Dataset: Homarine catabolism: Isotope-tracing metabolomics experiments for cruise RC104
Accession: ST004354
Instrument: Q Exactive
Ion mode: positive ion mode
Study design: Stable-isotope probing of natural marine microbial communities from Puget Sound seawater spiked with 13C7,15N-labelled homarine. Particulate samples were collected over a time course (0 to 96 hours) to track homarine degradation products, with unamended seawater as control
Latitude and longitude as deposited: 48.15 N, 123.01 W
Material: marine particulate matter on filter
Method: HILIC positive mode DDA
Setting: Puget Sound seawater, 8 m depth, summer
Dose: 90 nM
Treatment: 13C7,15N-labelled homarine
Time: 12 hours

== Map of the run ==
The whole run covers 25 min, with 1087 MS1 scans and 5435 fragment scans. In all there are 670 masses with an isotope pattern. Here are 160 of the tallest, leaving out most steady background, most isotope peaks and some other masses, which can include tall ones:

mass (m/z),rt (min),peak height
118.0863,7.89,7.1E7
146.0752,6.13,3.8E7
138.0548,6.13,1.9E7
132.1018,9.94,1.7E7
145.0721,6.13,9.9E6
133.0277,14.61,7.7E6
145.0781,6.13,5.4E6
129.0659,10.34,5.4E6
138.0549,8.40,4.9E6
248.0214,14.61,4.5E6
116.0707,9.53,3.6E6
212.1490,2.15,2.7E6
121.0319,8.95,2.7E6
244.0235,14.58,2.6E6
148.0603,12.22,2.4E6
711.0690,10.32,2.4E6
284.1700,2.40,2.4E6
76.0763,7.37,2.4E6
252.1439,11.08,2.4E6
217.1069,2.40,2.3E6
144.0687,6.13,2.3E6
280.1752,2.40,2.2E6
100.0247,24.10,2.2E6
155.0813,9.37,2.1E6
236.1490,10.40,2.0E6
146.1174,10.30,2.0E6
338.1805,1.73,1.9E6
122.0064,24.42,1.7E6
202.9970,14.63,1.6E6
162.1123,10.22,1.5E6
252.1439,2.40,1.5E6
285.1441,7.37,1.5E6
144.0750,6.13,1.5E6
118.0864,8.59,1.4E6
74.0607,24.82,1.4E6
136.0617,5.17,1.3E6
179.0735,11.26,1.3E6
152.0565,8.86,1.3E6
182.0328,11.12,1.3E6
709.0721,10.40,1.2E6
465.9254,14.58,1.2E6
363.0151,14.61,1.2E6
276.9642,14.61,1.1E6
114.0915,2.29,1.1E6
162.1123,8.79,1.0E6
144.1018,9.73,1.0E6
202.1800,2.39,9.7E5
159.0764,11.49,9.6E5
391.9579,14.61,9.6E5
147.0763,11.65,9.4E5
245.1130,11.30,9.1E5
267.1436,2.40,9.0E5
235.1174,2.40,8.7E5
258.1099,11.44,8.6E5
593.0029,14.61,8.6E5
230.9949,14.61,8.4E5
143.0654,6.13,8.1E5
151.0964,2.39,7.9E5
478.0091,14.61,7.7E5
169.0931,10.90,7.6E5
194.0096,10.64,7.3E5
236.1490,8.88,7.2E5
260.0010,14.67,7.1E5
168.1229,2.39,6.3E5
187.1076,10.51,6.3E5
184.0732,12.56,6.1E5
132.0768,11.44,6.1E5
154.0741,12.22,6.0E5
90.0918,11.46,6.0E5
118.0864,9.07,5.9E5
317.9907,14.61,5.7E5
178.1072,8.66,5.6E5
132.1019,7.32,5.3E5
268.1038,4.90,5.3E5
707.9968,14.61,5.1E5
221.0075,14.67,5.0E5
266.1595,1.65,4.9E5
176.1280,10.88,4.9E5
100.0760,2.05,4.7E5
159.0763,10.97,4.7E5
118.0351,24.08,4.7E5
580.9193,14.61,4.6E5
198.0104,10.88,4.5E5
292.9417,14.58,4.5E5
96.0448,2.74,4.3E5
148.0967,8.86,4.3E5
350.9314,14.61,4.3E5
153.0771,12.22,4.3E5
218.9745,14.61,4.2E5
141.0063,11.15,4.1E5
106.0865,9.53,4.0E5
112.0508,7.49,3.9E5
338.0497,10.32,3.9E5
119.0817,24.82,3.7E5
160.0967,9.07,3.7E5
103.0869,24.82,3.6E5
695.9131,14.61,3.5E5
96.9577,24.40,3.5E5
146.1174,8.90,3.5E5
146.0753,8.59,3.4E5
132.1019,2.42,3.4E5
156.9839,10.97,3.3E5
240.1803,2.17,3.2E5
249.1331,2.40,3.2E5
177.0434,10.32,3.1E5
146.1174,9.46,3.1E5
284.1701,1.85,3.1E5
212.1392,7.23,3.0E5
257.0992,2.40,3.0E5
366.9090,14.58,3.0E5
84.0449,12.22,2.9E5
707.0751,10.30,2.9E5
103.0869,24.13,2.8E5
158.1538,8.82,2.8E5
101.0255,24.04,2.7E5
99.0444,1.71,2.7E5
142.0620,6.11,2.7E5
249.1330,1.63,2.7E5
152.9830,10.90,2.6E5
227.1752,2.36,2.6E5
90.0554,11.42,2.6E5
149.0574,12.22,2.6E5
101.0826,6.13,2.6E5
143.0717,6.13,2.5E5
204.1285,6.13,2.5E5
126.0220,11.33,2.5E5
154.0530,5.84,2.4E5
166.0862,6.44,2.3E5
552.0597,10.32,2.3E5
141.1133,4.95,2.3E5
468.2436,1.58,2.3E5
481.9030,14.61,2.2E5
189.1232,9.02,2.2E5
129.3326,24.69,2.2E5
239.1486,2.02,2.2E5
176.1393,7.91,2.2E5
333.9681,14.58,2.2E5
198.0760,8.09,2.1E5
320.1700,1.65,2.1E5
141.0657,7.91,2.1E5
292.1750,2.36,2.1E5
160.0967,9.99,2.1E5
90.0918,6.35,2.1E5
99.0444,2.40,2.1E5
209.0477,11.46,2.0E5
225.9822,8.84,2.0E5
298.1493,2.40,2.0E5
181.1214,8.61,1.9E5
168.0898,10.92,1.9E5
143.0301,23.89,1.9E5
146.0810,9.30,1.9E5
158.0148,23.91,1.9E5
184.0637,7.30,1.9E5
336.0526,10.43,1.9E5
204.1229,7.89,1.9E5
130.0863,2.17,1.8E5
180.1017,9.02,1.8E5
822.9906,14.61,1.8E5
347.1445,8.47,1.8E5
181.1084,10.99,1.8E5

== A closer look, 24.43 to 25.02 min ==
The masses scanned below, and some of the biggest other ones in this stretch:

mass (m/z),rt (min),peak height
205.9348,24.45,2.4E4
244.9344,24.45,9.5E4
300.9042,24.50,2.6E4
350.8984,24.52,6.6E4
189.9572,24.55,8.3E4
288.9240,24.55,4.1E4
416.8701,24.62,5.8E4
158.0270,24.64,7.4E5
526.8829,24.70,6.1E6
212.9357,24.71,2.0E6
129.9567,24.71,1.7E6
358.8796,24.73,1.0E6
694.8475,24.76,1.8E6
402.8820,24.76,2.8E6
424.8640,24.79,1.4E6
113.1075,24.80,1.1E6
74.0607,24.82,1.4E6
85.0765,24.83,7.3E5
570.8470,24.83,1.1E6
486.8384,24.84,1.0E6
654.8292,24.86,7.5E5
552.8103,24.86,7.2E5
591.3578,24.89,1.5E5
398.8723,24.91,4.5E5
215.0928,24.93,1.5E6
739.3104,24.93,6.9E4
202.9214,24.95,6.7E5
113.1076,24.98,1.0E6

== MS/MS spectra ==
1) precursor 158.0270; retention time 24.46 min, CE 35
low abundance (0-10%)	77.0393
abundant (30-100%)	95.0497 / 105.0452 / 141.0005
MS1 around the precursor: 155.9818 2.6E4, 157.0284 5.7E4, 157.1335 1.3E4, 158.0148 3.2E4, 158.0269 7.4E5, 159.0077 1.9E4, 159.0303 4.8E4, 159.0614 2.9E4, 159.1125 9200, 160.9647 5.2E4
Level 2: Benzenesulfonamide | C6H7NO2S | [M+H]+ | N=S(=O)(O)c1ccccc1.
Fragment ions:
  77.0393: C6H5+ phenyl
  95.0497: C6H7O+ loss of HNOS
  141.0005: C6H5O2S+ loss of NH3

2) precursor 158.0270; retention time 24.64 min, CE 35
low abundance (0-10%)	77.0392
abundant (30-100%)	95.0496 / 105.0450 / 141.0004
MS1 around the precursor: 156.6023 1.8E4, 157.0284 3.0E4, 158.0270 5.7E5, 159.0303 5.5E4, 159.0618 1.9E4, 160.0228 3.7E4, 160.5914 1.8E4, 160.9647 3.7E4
[M+H]+ of Benzenesulfonamide (C6H7NO2S); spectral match. c1(S(=N)(=O)O)ccccc1.
Fragment ions:
  77.0392: C6H5+ phenyl
  95.0496: C6H7O+ loss of HNOS
  141.0004: C6H5O2S+ loss of NH3

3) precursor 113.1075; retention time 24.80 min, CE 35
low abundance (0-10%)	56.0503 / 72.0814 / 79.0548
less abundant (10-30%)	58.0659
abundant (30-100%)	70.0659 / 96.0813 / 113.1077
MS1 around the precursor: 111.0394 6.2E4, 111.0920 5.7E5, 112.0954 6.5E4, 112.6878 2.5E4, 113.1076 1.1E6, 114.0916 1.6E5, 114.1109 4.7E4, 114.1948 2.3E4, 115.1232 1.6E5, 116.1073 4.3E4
Ion C6H13N2+, likely [M+H]+ of C6H12N2; structure open. Estimated probability 0.96.
Fragment ions:
  56.0503: C3H6N+ loss of C3H7N
  58.0659: C3H8N+ loss of C3H5N
  70.0659: C4H8N+ loss of C2H5N
  72.0814: C4H10N+ loss of C2H3N
  96.0813: C6H10N+ loss of NH3
  113.1077: C6H13N2+ precursor

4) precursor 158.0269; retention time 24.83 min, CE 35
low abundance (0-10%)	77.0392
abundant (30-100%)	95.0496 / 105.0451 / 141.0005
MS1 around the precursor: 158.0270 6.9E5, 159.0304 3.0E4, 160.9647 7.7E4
Putatively Benzenesulfonamide (C6H7NO2S, [M+H]+): N=S(=O)(O)c1ccccc1.
Fragment ions:
  77.0392: C6H5+ phenyl
  95.0496: C6H7O+ loss of HNOS
  141.0005: C6H5O2S+ loss of NH3

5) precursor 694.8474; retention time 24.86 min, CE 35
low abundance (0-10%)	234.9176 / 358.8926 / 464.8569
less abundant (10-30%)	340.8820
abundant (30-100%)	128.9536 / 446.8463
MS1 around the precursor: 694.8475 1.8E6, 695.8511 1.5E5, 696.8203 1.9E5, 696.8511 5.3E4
Likely inorganic or metal-containing ion. Estimated probability 0.80.

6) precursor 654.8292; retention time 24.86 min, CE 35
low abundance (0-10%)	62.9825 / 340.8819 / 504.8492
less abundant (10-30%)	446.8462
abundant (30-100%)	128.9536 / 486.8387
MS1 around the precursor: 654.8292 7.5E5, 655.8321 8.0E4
Likely inorganic or metal-containing ion. Estimated probability 0.80.

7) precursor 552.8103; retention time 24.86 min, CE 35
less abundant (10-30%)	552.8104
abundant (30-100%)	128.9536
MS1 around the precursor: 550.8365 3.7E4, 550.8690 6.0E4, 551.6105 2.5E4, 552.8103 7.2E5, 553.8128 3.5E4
Likely inorganic or metal-containing ion. Estimated probability 0.80.

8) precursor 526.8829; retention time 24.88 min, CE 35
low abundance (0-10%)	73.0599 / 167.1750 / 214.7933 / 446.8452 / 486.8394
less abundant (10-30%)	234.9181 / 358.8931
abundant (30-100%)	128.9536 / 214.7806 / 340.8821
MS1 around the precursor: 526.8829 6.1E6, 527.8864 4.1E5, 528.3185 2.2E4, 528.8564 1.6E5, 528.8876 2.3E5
Likely inorganic or metal-containing ion. Estimated probability 0.80.

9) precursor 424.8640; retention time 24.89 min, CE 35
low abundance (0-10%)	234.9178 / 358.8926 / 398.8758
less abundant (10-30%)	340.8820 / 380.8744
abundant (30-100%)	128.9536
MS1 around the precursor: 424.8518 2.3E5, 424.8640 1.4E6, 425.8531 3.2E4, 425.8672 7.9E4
Likely inorganic or metal-containing ion. Estimated probability 0.80.

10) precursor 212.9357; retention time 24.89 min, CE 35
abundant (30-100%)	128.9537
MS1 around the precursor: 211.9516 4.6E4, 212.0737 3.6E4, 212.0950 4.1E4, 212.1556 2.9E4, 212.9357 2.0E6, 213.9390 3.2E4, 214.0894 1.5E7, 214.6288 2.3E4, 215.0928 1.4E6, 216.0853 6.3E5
Likely inorganic or metal-containing ion. Estimated probability 0.65.

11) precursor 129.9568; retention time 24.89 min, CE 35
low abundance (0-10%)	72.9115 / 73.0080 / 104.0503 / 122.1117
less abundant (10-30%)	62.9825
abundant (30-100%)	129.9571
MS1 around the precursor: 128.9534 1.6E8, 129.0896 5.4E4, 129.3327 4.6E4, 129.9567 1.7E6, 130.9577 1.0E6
Likely inorganic or metal-containing ion. Estimated probability 0.65.

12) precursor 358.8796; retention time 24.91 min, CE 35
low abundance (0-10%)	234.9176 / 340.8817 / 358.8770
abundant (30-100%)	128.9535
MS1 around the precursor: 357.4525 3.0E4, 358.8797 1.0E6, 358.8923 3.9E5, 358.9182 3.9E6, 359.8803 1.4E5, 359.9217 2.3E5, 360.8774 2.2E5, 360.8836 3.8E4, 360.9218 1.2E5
Likely inorganic or metal-containing ion. Estimated probability 0.80. The spectrum may be mixed.

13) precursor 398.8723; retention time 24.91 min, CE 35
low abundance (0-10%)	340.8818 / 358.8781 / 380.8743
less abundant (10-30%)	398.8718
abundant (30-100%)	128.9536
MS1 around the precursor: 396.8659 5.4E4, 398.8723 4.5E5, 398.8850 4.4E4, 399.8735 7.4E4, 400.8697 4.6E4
Likely inorganic or metal-containing ion. Estimated probability 0.80.

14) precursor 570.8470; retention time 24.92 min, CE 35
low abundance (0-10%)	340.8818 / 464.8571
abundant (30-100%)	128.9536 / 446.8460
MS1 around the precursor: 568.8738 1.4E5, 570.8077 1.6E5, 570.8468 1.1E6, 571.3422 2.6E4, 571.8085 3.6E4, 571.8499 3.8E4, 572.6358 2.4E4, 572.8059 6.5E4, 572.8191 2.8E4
Likely inorganic or metal-containing ion. Estimated probability 0.80.

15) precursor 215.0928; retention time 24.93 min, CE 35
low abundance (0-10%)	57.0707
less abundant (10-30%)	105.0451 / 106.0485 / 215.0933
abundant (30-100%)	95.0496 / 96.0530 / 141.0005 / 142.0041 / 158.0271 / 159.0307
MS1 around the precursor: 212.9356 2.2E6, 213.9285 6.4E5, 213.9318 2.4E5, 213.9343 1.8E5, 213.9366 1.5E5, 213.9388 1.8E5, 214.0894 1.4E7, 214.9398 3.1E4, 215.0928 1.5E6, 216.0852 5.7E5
Precursor loses C4H8 to 159.0307. By mass alone: 105.0451 C6H5N2+, 95.0496 C6H7O+.

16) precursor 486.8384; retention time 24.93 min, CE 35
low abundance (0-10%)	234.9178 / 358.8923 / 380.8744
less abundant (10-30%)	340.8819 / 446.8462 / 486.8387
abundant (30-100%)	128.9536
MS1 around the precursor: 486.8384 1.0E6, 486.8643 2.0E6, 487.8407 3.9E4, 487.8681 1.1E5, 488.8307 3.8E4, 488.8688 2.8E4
Likely inorganic or metal-containing ion. Estimated probability 0.80. The spectrum may be mixed.

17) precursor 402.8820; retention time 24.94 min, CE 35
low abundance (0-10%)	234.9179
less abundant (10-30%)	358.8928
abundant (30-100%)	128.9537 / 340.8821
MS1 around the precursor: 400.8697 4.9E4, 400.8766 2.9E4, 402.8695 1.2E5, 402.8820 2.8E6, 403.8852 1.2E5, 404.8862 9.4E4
Likely inorganic or metal-containing ion. Estimated probability 0.80.

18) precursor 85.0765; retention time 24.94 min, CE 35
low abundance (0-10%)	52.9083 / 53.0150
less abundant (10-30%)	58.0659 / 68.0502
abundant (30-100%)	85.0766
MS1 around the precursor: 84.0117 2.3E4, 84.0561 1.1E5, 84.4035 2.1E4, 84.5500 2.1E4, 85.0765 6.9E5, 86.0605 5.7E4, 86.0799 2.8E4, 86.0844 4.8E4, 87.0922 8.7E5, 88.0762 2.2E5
Best ion formula, uncertain: C4H9N2+. Estimated probability 0.88.
Fragment ions:
  58.0659: C3H8N+ loss of HCN
  68.0502: C4H6N+ loss of NH3
  85.0766: C4H9N2+ precursor

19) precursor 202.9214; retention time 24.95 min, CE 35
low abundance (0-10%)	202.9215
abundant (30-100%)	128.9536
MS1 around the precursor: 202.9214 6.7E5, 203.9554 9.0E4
Likely inorganic or metal-containing ion. This scan alone may not settle the call. Estimated probability 0.78.

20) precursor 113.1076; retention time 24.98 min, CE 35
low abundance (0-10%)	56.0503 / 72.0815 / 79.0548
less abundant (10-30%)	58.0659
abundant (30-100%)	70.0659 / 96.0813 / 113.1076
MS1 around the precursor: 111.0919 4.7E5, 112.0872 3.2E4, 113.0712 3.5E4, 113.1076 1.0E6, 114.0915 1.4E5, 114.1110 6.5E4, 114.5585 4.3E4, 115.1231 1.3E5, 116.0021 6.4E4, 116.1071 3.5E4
Ion C6H13N2+, likely [M+H]+ of C6H12N2; structure open. Estimated probability 0.96.
Fragment ions:
  58.0659: C3H8N+ loss of C3H5N
  70.0659: C4H8N+ loss of C2H5N
  72.0815: C4H10N+ loss of C2H3N
  96.0813: C6H10N+ loss of NH3
  113.1076: C6H13N2+ precursor

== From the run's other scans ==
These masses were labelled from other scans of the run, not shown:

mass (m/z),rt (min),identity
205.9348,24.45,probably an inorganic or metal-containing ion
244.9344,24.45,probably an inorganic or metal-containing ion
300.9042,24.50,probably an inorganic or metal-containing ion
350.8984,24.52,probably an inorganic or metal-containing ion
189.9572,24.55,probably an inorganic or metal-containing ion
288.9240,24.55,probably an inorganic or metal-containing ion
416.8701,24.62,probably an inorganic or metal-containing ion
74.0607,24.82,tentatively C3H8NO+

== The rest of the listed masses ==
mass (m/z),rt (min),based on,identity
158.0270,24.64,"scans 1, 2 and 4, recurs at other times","putatively Benzenesulfonamide, C6H7NO2S [M+H]+ (perhaps background, or a peak's tail)"
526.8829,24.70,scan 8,probably an inorganic or metal-containing ion
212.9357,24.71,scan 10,probably an inorganic or metal-containing ion
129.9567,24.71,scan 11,probably an inorganic or metal-containing ion
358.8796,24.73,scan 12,probably an inorganic or metal-containing ion
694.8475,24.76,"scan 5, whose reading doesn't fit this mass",unknown
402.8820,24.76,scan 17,probably an inorganic or metal-containing ion
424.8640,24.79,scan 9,probably an inorganic or metal-containing ion
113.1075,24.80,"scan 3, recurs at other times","probably C6H12N2 [M+H]+ (perhaps background, or a peak's tail)"
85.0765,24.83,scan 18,tentatively C4H9N2+
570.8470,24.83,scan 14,probably an inorganic or metal-containing ion
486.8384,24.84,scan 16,probably an inorganic or metal-containing ion
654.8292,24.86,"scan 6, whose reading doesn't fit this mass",unknown
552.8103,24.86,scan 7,probably an inorganic or metal-containing ion
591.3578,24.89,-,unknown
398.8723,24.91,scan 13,probably an inorganic or metal-containing ion
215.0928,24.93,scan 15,unknown
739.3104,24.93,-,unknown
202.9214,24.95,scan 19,probably an inorganic or metal-containing ion
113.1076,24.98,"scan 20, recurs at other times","probably C6H12N2 [M+H]+ (perhaps background, or a peak's tail)"